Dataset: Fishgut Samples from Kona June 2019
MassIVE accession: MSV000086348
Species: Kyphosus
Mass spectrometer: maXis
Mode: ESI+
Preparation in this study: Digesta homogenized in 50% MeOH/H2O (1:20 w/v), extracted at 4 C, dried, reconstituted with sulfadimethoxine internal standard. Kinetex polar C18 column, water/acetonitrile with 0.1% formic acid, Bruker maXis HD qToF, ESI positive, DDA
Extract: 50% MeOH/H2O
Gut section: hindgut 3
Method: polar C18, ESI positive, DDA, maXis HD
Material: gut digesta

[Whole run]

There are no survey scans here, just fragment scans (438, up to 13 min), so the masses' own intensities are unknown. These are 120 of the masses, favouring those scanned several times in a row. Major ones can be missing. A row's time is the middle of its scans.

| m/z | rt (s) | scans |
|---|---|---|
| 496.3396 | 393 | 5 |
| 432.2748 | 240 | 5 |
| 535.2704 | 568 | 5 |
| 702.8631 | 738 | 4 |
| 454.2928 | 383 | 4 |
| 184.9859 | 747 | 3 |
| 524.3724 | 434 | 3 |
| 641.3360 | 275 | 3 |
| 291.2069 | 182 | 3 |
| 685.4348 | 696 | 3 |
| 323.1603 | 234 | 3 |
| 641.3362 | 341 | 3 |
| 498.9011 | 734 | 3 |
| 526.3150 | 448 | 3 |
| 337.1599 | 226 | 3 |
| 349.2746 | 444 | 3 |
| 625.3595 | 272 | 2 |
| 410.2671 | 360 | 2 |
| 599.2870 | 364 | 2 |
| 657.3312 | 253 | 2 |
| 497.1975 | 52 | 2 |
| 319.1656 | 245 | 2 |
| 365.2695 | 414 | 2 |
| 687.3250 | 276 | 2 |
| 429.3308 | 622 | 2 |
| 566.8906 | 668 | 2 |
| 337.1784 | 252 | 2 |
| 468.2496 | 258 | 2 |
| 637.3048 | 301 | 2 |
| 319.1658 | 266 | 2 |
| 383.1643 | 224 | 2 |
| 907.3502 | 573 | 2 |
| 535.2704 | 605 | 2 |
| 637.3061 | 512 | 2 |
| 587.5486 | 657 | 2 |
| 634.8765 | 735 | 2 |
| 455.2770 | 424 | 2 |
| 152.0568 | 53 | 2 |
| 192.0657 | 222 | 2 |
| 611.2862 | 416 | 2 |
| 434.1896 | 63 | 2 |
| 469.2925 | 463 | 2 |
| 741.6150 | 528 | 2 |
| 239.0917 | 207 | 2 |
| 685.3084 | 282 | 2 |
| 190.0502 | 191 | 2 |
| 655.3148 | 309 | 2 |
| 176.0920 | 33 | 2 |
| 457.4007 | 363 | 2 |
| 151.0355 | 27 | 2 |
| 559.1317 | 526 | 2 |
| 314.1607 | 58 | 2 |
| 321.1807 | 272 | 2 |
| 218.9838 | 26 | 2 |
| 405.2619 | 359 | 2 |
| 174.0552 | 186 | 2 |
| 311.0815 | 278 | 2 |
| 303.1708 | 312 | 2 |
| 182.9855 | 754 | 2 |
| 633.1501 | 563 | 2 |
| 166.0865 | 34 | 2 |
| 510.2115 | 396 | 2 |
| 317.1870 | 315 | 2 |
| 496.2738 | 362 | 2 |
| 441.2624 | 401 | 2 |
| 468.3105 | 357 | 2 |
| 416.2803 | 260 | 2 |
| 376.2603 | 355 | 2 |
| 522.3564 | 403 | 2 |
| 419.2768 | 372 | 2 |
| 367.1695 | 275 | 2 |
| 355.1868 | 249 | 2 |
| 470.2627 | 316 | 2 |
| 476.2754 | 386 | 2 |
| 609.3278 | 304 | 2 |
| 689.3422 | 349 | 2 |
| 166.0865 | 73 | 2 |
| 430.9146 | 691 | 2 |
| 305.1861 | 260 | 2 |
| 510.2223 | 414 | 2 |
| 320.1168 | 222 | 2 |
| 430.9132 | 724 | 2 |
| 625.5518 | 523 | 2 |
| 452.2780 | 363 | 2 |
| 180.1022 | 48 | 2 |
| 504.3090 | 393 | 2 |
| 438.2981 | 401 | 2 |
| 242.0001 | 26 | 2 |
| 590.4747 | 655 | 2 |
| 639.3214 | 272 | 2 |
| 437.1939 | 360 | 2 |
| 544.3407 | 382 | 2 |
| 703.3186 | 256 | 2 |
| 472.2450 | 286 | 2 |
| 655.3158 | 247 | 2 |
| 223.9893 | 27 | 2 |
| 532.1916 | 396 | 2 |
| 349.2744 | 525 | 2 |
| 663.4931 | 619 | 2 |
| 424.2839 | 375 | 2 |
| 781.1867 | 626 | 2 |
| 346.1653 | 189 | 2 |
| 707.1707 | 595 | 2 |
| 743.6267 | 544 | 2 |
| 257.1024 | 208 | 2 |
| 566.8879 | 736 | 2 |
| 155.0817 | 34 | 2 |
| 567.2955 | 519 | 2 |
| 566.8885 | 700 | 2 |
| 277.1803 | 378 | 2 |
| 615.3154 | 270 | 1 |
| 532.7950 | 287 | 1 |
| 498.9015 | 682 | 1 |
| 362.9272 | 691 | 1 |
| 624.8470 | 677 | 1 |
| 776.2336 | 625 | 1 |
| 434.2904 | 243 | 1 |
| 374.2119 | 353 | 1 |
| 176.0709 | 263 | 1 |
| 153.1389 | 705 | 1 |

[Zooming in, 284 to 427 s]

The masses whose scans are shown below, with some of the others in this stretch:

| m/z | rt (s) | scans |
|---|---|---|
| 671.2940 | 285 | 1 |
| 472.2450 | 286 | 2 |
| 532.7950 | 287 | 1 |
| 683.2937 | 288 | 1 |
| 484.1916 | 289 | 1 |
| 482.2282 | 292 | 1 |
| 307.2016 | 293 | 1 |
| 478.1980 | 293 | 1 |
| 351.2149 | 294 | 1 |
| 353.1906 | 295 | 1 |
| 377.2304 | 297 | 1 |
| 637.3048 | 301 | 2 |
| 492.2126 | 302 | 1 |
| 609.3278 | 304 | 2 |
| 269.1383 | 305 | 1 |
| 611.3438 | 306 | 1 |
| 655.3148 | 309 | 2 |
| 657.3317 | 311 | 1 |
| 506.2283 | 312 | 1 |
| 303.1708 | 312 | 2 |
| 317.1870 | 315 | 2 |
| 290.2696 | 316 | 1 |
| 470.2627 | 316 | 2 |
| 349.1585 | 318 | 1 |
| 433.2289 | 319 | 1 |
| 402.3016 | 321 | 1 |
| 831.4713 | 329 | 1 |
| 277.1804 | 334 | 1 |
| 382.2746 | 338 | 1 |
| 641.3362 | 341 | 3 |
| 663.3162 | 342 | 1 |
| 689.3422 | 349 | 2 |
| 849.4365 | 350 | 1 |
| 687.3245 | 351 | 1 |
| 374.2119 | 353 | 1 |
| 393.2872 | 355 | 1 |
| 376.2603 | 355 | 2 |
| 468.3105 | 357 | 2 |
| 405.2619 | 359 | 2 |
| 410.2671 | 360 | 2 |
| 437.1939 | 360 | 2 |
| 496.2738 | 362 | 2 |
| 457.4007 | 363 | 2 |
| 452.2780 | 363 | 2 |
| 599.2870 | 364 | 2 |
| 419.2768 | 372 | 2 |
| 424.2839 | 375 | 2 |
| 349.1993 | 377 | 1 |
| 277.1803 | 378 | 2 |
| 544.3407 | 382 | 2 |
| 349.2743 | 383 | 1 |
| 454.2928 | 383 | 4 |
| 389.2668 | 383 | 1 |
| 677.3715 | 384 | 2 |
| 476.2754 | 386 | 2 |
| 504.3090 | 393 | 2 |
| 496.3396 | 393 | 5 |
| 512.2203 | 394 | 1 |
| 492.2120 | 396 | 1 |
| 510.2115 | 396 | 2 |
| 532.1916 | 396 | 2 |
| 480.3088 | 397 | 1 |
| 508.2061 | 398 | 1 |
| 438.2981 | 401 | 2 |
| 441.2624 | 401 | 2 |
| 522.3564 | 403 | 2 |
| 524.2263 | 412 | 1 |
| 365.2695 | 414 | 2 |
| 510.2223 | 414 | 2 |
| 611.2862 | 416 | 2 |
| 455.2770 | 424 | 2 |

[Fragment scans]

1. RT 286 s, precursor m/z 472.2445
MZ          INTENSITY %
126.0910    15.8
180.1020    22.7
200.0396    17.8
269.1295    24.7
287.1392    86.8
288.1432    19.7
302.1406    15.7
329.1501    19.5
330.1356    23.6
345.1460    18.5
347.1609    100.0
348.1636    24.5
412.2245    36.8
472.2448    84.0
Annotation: Likely formula C25H33N3O6 ([M+H]+, ion C25H34N3O6+). Likely class: Tetrapyrroles and derivatives.
Fragment ions:
- 126.0910 = C7H12NO+
- 180.1020 = C10H14NO2+
- 269.1295 = C16H17N2O2+
- 287.1392 = C16H19N2O3+
- 302.1406 = C17H20NO4+
- 329.1501 = C18H21N2O4+
- 330.1356 = C18H20NO5+
- 345.1460 = C18H21N2O5+
- 347.1609 = C18H23N2O5+
- 412.2245 = C23H30N3O4+ loss of C2H4O2
- 472.2448 = precursor

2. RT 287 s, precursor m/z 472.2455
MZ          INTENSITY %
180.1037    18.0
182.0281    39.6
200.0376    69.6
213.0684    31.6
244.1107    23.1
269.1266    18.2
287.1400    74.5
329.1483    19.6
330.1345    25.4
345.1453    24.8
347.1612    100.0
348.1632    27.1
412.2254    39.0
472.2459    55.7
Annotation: Likely formula C25H33N3O6 ([M+H]+, ion C25H34N3O6+). Likely class: Tetrapyrroles and derivatives. This scan alone may not settle the call.
Fragment ions:
- 244.1107 = C15H16O3+•
- 269.1266 = C13H19NO5+•
- 287.1400 = C16H19N2O3+
- 329.1483 = C18H21N2O4+
- 330.1345 = C18H20NO5+
- 345.1453 = C18H21N2O5+
- 347.1612 = C18H23N2O5+
- 472.2459 = precursor

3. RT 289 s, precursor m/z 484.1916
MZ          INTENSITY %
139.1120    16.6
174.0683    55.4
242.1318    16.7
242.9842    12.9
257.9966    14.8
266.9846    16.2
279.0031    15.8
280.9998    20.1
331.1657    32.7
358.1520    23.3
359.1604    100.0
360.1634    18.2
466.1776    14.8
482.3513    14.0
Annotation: Low-mass fragments fit 139.1120 C9H15O+.

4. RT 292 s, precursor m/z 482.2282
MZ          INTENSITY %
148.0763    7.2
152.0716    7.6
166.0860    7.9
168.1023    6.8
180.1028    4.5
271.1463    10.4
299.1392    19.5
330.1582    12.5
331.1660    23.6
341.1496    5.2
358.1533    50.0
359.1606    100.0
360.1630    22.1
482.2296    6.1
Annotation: Likely formula C26H31N3O6 ([M+H]+, ion C26H32N3O6+). Likely class: Tetrapyrroles and derivatives.
Fragment ions:
- 148.0763 = C9H10NO+
- 152.0716 = C8H10NO2+
- 166.0860 = C9H12NO2+
- 168.1023 = C9H14NO2+
- 180.1028 = C10H14NO2+
- 299.1392 = C17H19N2O3+
- 330.1582 = C18H22N2O4+•
- 331.1660 = C18H23N2O4+
- 341.1496 = C19H21N2O4+
- 358.1533 = C19H22N2O5+•
- 359.1606 = C19H23N2O5+
- 482.2296 = precursor

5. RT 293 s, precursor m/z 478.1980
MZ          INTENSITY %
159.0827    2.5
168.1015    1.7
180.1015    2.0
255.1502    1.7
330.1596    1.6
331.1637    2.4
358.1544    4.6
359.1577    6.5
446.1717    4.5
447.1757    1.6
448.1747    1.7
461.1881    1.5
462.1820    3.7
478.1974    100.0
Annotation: Formula candidates: C24H27F3N3O4+ 0.20. Mass differences fit CH4O to 446.1717.

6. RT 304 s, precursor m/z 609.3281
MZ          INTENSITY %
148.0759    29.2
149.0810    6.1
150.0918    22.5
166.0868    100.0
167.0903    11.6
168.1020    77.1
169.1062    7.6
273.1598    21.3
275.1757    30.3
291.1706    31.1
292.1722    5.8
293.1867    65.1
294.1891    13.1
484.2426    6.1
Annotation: Likely formula C33H44N4O7 ([M+H]+, ion C33H45N4O7+). Likely class: Tetrapyrroles and derivatives.
Fragment ions:
- 148.0759 = C9H10NO+
- 150.0918 = C9H12NO+
- 166.0868 = C9H12NO2+
- 168.1020 = C9H14NO2+
- 273.1598 = C16H21N2O2+
- 275.1757 = C16H23N2O2+
- 291.1706 = C16H23N2O3+
- 293.1867 = C16H25N2O3+
- 484.2426 = C26H34N3O6+
Chance of each structure for C33H44N4O7 [M+H]+:
- CCC1=C(C)C(Cc2[nH]c(Cc3[nH]c(CC4NC(=O)C(C)=C4CCO)c(C)c3CCC(=O)O)c(CCC(=O)O)c2C)NC1=O (0.10)
- not listed (0.90)

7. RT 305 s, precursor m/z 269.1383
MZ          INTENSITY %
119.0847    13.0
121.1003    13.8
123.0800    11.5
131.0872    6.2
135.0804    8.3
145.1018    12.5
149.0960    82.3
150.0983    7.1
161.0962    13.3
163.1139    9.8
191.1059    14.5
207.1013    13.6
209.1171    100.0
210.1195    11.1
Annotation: Likely formula C14H20O5 ([M+H]+, ion C14H21O5+).
Fragment ions:
- 119.0847 = C9H11+
- 123.0800 = C8H11O+
- 135.0804 = C9H11O+
- 145.1018 = C11H13+
- 149.0960 = C10H13O+
- 161.0962 = C11H13O+
- 191.1059 = C12H15O2+ loss of C2H6O3
- 207.1013 = C12H15O3+ loss of C2H6O2
- 209.1171 = C12H17O3+ loss of C2H4O2
Chance of each structure for C14H20O5 [M+H]+:
- 3,4-dimethyl-5-carboxyethyl-2-furanpentanoic acid, Cc1c(CCCCC(=O)O)oc(CCC(=O)O)c1C (0.38)
- CC(=O)C1CCC(C)C2CCC3(C)OOC12C(=O)O3 (0.10)
- 2-[2-(carboxymethyl)-5-hydroxy-2-adamantyl]acetic acid, O=C(O)CC1(CC(=O)O)C2CC3CC1CC(O)(C3)C2 (0.05)
- CC1CCC2CC(=O)OC3OC4(C)CCC1C23OO4 (0.04)
- not listed (0.43)

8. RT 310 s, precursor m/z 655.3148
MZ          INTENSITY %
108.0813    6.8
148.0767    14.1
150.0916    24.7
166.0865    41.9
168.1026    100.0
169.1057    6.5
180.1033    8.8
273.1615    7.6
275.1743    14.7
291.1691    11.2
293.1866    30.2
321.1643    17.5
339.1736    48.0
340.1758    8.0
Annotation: Low-mass fragments fit 150.0916 C9H12NO+, 108.0813 C7H10N+.

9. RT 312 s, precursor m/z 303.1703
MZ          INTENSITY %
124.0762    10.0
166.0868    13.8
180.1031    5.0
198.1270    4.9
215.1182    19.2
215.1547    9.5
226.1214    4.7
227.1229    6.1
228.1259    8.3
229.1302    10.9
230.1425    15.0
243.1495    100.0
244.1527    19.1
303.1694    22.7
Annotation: Tentatively CCC1=C(C)C(=O)NC1=Cc1[nH]c(C)c(CCC(=O)O)c1C or a related isomer (C17H22N2O3, [M+H]+). Likely class: Tetrapyrroles and derivatives.
Fragment ions:
- 124.0762 = C7H10NO+
- 166.0868 = C9H12NO2+
- 180.1031 = C10H14NO2+
- 198.1270 = C14H16N+
- 215.1182 = C13H15N2O+ loss of C4H8O2
- 215.1547 = C14H19N2+ loss of C3H4O3
- 230.1425 = C14H18N2O+•
- 243.1495 = C15H19N2O+ loss of C2H4O2
- 303.1694 = precursor
Chance of each structure for C17H22N2O3 [M+H]+:
- CCC1=C(C)C(=O)NC1=Cc1[nH]c(C)c(CCC(=O)O)c1C (0.20)
- CCC1=C(CC)C(=Cc2[nH]cc(CCC(=O)O)c2C)NC1=O (0.04)
- CCC1=C(C)C(=O)NC1=Cc1cc(C)c(CCCC(=O)O)[nH]1 (0.03)
- not listed (0.73)

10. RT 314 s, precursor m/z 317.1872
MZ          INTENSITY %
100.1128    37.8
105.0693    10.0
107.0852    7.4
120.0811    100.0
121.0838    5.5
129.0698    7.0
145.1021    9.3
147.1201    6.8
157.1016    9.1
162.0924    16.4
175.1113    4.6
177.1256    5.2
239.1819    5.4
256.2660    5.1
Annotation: Best ion formula, uncertain: C18H25N2O3+.
Fragment ions:
- 100.1128 = C6H14N+
- 105.0693 = C8H9+
- 107.0852 = C8H11+
- 120.0811 = C8H10N+
- 129.0698 = C10H9+
- 145.1021 = C11H13+
- 157.1016 = C12H13+
- 162.0924 = C10H12NO+
- 175.1113 = C12H15O+

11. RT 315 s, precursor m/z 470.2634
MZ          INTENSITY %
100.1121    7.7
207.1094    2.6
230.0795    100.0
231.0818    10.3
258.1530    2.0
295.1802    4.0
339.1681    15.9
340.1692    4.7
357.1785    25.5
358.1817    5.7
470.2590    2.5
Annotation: Likely formula C24H37N3O5 ([M+Na]+, ion C24H37N3NaO5+). Likely class: Carboxylic acids and derivatives.
Fragment ions:
- 100.1121 = C6H14N+
- 230.0795 = C11H13NNaO3+
- 295.1802 = C19H23N2O+
- 339.1681 = C18H24N2NaO3+
- 357.1785 = C18H26N2NaO4+
- 470.2590 = precursor

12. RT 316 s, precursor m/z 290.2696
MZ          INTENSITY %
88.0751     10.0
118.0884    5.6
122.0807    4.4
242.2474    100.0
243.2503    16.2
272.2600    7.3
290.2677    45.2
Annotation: Likely formula C16H35NO3 ([M+H]+, ion C16H36NO3+). Likely class: Organonitrogen compounds.
Fragment ions:
- 88.0751 = C4H10NO+
- 122.0807 = C4H12NO3+
- 242.2474 = C15H32NO+ loss of CH4O2
- 272.2600 = C16H34NO2+ loss of H2O
- 290.2677 = precursor
Chance of each structure for C16H35NO3 [M+H]+:
- N,N-bis(2-hydroxyethyl)dodecan-1-amine oxide, CCCCCCCCCCCC[N+]([O-])(CCO)CCO (0.46)
- not listed (0.54)

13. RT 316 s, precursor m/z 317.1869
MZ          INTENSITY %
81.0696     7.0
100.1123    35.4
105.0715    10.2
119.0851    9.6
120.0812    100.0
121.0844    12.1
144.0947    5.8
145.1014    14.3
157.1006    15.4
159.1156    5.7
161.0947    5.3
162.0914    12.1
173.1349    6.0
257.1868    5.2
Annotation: Best ion formula, uncertain: C18H25N2O3+.
Fragment ions:
- 81.0696 = C6H9+
- 100.1123 = C6H14N+
- 119.0851 = C9H11+
- 120.0812 = C8H10N+
- 145.1014 = C11H13+
- 157.1006 = C12H13+
- 162.0914 = C10H12NO+

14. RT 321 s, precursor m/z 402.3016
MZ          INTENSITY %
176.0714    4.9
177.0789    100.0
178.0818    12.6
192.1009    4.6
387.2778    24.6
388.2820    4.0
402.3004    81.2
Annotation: Formula candidates: C25H40NO3+ 0.71. If right, neutral C25H39NO3, [M+H]+.

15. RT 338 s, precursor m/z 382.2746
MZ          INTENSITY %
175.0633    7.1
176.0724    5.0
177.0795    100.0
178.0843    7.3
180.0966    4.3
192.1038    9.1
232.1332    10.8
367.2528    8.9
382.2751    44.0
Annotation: Best ion formula, uncertain: C25H36NO2+.
Fragment ions:
- 177.0795 = C10H11NO2+•
- 232.1332 = C14H18NO2+
- 382.2751 = precursor

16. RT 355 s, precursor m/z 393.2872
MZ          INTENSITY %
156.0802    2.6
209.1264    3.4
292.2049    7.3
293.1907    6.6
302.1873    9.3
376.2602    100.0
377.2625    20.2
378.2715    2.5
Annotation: [M+NH4]+ of C21H33N3O3; best candidate, uncertain: CC(C)(C)C(=O)Nc1cc(NC(=O)C(C)(C)C)cc(NC(=O)C(C)(C)C)c1. Likely class: Benzene and substituted derivatives.
Fragment ions:
- 376.2602 = C21H34N3O3+ loss of NH3
Chance of each structure for C21H33N3O3 [M+NH4]+:
- CC(C)(C)C(=O)Nc1cc(NC(=O)C(C)(C)C)cc(NC(=O)C(C)(C)C)c1 (0.67)
- N-[3,5-bis(2-methylbutanoylamino)phenyl]-2-methylbutanamide, CCC(C)C(=O)Nc1cc(NC(=O)C(C)CC)cc(NC(=O)C(C)CC)c1 (0.05)
- not listed (0.28)

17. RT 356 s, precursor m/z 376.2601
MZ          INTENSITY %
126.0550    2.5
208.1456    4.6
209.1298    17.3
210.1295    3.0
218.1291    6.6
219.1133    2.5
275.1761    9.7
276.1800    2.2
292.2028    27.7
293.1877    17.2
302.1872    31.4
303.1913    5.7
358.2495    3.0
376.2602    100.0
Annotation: Appears at about the same time as scan 16, and together they fit one molecule, C21H33N3O3, as [M+NH4]+ there and [M+H]+ here. The ion is then C21H34N3O3+.
Fragment ions:
- 126.0550 = C6H8NO2+
- 208.1456 = C11H18N3O+
- 209.1298 = C11H17N2O2+
- 218.1291 = C12H16N3O+
- 219.1133 = C12H15N2O2+
- 275.1761 = C16H23N2O2+
- 292.2028 = C16H26N3O2+ loss of C5H8O
- 293.1877 = C16H25N2O3+ loss of C5H9N
- 302.1872 = C17H24N3O2+ loss of C4H10O
- 358.2495 = C21H32N3O2+ loss of H2O
- 376.2602 = precursor

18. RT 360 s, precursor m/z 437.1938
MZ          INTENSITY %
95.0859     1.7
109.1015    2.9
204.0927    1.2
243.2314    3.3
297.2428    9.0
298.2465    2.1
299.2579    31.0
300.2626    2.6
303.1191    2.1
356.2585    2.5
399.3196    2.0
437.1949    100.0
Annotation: Best ion formula, uncertain: C24H30NaO6+. This scan alone may not settle the call.

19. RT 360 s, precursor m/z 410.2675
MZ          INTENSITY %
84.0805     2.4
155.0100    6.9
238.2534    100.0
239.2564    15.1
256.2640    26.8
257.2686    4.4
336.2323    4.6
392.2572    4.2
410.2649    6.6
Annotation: Lipid LPE O-14:1 (C19H40NO6P, [M+H]+); chains and positions are not fixed.
Fragment ions:
- 155.0100 = C3H8O5P+
- 238.2534 = C16H32N+
- 256.2640 = C16H34NO+
- 392.2572 = C19H39NO5P+ loss of H2O
- 410.2649 = precursor

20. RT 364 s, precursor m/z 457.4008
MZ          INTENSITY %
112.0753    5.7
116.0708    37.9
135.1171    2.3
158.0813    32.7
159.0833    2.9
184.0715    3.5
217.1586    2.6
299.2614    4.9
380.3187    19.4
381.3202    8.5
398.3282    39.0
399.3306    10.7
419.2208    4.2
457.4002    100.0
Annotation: Formula candidates: C26H53N2O4+ 0.38. Mass differences fit C3H9N to 398.3282. Low-mass fragments fit 135.1171 C10H15+, 116.0708 C5H10NO2+.

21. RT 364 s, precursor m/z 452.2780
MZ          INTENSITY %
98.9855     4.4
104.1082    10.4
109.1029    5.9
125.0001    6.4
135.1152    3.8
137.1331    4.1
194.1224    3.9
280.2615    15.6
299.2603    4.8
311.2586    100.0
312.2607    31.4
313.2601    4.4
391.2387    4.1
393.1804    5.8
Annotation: LPE 16:1, C21H42NO7P, [M+H]+; lysophosphatidylethanolamine by its class-specific fragments. Double-bond position and branching are not determined.
Fragment ions:
- 137.1331 = C10H17+
- 311.2586 = C19H35O3+

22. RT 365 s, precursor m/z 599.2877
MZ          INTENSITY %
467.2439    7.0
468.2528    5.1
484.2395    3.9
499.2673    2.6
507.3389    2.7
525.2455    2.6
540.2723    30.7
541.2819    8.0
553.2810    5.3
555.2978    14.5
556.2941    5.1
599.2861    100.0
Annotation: Best ion formula, uncertain: C34H39N4O6+. Likely class: Tetrapyrroles and derivatives.
Fragment ions:
- 468.2528 = C31H34NO3+
- 484.2395 = C33H30N3O+
- 541.2819 = C32H37N4O4+ loss of C2H2O2
- 553.2810 = C33H37N4O4+ loss of CH2O2
- 555.2978 = C33H39N4O4+ loss of CO2
- 599.2861 = precursor

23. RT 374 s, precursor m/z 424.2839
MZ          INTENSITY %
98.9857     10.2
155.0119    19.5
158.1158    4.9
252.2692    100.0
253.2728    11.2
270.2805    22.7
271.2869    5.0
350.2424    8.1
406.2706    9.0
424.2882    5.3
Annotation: Likely formula C20H42NO6P ([M+H]+, ion C20H43NO6P+). Likely class: Glycerophospholipids.
Fragment ions:
- 252.2692 = C17H34N+
- 270.2805 = C17H36NO+
- 406.2706 = C20H41NO5P+ loss of H2O

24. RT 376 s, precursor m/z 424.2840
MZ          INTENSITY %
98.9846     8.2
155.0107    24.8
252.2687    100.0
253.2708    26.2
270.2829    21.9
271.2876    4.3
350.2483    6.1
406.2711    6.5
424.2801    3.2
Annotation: Likely the lipid LPE O-15:1 (C20H42NO6P, [M+H]+).
Fragment ions:
- 98.9846 = H4O4P+
- 155.0107 = C3H8O5P+
- 252.2687 = C17H34N+
- 406.2711 = C20H41NO5P+ loss of H2O
- 424.2801 = precursor

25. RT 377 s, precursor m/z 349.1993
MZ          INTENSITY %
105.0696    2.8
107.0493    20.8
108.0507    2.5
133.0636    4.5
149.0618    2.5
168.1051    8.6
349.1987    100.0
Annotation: Low-mass fragments fit 107.0493 C7H7O+, 105.0696 C8H9+.

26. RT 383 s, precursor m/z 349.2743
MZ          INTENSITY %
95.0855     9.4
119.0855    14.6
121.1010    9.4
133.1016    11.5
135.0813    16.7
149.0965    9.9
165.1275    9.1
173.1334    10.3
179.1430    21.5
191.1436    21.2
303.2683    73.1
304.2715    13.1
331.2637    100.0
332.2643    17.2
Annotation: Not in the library, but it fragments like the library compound (CC1=C(CCC(C)CC(=O)O)C2(C)CCCC(C)(C)C2C(=O)C1) offset by +28.0313 = +C2H4. Ion C22H37O3+, neutral C22H36O3. The scaffold is a hypothesis.
Fragment ions:
- 95.0855 = C7H11+
- 119.0855 = C9H11+
- 121.1010 = C9H13+
- 133.1016 = C10H13+
- 135.0813 = C9H11O+
- 149.0965 = C10H13O+
- 165.1275 = C11H17O+
- 173.1334 = C13H17+
- 179.1430 = C12H19O+
- 191.1436 = C13H19O+
- 303.2683 = C21H35O+ loss of CH2O2
- 331.2637 = C22H35O2+ loss of H2O

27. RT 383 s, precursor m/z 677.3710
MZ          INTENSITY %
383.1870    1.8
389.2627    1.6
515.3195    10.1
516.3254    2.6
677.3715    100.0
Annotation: Best ion formula, uncertain: C31H58NaO14+.
Fragment ions:
- 515.3195 = C25H48NaO9+
- 677.3715 = precursor

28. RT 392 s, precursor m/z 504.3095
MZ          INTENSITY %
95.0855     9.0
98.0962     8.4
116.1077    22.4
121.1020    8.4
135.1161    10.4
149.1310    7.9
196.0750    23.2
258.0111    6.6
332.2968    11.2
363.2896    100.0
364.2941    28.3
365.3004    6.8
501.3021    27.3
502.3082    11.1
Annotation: Fragments are those of a lysophosphatidylethanolamine. Mass fits LPE 20:3, C25H46NO7P, as [M+H]+.
Fragment ions:
- 95.0855 = C7H11+
- 98.0962 = C6H12N+
- 116.1077 = C6H14NO+
- 121.1020 = C9H13+
- 135.1161 = C10H15+
- 196.0750 = C13H10NO+
- 332.2968 = C22H38NO+
- 363.2896 = C23H39O3+

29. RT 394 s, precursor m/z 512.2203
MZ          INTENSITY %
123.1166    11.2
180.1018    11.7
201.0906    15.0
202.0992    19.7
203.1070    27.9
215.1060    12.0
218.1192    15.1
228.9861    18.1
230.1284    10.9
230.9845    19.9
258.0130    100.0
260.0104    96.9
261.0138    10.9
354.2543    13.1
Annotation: Low-mass fragments fit 123.1166 C9H15+.

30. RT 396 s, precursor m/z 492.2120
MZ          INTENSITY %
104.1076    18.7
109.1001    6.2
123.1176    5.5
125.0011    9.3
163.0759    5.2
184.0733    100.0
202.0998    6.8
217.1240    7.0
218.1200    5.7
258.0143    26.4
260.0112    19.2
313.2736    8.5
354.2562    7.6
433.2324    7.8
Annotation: Low-mass fragments fit 123.1176 C9H15+, 104.1076 C5H14NO+. Commonly read as 104.1076 (choline), though other structures fit.

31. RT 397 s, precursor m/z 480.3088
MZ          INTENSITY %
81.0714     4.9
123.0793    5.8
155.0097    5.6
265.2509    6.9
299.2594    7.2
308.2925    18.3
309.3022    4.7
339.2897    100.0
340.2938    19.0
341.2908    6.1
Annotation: Lipid: LPE 18:1 (C23H46NO7P, [M+H]+). The chain is known only by its carbons and double bonds.
Fragment ions:
- 155.0097 = C3H8O5P+
- 299.2594 = C18H35O3+
- 339.2897 = C21H39O3+

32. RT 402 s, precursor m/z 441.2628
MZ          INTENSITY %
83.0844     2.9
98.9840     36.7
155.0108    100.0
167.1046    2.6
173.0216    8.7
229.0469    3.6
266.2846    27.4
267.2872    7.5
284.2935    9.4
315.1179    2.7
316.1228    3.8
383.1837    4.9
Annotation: A weak lead: LPG O-14:1, C20H41O8P, [M+H]+.
Fragment ions:
- 98.9840 = H4O4P+
- 155.0108 = C3H8O5P+
- 173.0216 = C3H10O6P+
- 383.1837 = C16H32O8P+ loss of C4H10

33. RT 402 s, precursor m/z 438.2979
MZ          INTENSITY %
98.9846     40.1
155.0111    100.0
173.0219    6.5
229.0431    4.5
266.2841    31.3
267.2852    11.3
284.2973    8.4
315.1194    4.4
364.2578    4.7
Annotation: Likely the lipid LPE O-16:1 (C21H44NO6P, [M+H]+).
Fragment ions:
- 98.9846 = H4O4P+
- 155.0111 = C3H8O5P+
- 173.0219 = C3H10O6P+
- 266.2841 = C18H36N+

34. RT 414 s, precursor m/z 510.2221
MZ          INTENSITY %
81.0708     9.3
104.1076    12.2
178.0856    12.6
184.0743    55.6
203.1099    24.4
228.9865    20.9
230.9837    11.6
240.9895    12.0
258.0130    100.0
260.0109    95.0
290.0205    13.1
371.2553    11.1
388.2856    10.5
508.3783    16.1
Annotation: Low-mass fragments fit 104.1076 C5H14NO+, 81.0708 C6H9+.

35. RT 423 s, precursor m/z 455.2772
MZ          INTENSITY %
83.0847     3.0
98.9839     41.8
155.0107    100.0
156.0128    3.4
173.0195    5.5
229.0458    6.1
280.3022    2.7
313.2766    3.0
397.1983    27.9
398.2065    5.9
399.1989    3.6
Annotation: Likely formula C21H43O8P ([M+H]+, ion C21H44O8P+). Likely class: Glycerophospholipids.
Fragment ions:
- 98.9839 = H4O4P+
- 155.0107 = C3H8O5P+
- 397.1983 = C17H34O8P+ loss of C4H10

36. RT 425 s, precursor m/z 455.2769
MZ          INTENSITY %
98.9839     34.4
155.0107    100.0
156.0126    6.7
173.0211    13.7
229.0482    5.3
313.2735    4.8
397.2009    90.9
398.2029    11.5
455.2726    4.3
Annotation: Likely formula C21H43O8P ([M+H]+, ion C21H44O8P+). Likely class: Glycerophospholipids.
Fragment ions:
- 98.9839 = H4O4P+
- 155.0107 = C3H8O5P+
- 173.0211 = C3H10O6P+
- 229.0482 = C6H14O7P+
- 313.2735 = C19H37O3+
- 397.2009 = C17H34O8P+ loss of C4H10
- 455.2726 = precursor

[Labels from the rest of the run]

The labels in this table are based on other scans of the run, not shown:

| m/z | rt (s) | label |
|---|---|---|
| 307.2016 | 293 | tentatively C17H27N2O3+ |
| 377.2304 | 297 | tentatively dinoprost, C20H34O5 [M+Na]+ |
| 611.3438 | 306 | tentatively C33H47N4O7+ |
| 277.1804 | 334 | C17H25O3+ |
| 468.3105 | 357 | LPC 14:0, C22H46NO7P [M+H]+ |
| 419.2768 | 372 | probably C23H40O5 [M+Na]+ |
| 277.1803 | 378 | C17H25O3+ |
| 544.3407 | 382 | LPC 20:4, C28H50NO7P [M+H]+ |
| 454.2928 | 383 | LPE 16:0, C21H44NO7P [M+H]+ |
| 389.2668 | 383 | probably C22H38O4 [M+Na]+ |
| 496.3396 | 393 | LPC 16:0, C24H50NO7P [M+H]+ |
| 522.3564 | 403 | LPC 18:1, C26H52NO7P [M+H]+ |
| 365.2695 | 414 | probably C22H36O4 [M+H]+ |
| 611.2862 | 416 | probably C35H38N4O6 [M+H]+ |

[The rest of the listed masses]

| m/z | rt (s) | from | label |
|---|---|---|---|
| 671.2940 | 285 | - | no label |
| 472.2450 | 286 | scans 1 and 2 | probably C25H33N3O6 [M+H]+ |
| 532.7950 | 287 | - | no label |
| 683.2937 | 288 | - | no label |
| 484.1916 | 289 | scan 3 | no label |
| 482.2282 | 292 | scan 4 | probably C26H31N3O6 [M+H]+ |
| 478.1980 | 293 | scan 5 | no label |
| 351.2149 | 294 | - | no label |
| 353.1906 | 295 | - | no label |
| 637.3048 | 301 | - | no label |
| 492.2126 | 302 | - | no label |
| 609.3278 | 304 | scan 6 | probably C33H44N4O7 [M+H]+ |
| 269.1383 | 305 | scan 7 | probably C14H20O5 [M+H]+ |
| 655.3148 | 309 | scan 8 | no label |
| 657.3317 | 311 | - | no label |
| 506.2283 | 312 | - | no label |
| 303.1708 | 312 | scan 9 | tentatively CCC1=C(C)C(=O)NC1=Cc1[nH]c(C)c(CCC(=O)O)c1C or an isomer, C17H22N2O3 [M+H]+ |
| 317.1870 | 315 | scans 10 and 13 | tentatively C18H25N2O3+ |
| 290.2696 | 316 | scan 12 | probably C16H35NO3 [M+H]+ |
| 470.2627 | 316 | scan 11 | probably C24H37N3O5 [M+Na]+ |
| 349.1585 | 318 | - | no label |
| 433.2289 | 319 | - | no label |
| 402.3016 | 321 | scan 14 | no label |
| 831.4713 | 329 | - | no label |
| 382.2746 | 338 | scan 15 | tentatively C25H36NO2+ |
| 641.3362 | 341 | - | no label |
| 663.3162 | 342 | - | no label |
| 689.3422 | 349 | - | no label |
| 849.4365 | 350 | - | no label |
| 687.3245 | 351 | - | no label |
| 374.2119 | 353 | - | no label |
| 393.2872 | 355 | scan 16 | tentatively CC(C)(C)C(=O)Nc1cc(NC(=O)C(C)(C)C)cc(NC(=O)C(C)(C)C)c1, C21H33N3O3 [M+NH4]+, usually a lab contaminant |
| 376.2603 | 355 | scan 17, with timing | probably [M+H]+ of the molecule that gives 393.2872 (C21H33N3O3), usually a lab contaminant |
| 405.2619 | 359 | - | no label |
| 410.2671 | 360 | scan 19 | LPE O-14:1, C19H40NO6P [M+H]+ |
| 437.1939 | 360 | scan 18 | tentatively C24H30NaO6+ |
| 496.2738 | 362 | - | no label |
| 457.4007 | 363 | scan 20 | no label |
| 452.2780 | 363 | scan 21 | LPE 16:1, C21H42NO7P [M+H]+ |
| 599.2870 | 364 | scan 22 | tentatively C34H39N4O6+ |
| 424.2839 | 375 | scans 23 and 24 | likely LPE O-15:1, C20H42NO6P [M+H]+ |
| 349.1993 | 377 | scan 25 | no label |
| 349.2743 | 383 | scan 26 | C22H37O3+ |
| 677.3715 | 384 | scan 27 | tentatively C31H58NaO14+ |
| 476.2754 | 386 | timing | probably [M+Na]+ of the molecule that gives 454.2928 (LPE 16:0) |
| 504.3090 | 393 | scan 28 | LPE 20:3, C25H46NO7P [M+H]+ |
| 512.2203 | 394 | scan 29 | no label |
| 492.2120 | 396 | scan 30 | no label |
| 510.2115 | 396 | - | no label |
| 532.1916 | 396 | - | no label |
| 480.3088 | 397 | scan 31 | LPE 18:1, C23H46NO7P [M+H]+ |
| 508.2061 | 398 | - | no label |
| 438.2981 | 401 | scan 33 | likely LPE O-16:1, C21H44NO6P [M+H]+ |
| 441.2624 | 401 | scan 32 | tentatively LPG O-14:1, C20H41O8P [M+H]+ |
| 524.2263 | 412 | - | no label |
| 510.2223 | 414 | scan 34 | no label |
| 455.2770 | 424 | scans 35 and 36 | probably C21H43O8P [M+H]+ |

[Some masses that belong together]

- At 355 s, 2 masses probably come from one molecule, tentatively CC(C)(C)C(=O)Nc1cc(NC(=O)C(C)(C)C)cc(NC(=O)C(C)(C)C)c1 (C21H33N3O3), usually a lab contaminant: 393.2872 [M+NH4]+ and 376.2603 [M+H]+.
- At 383 s, 2 masses probably come from one molecule, LPE 16:0 (C21H44NO7P): 454.2928 [M+H]+ and 476.2754 [M+Na]+.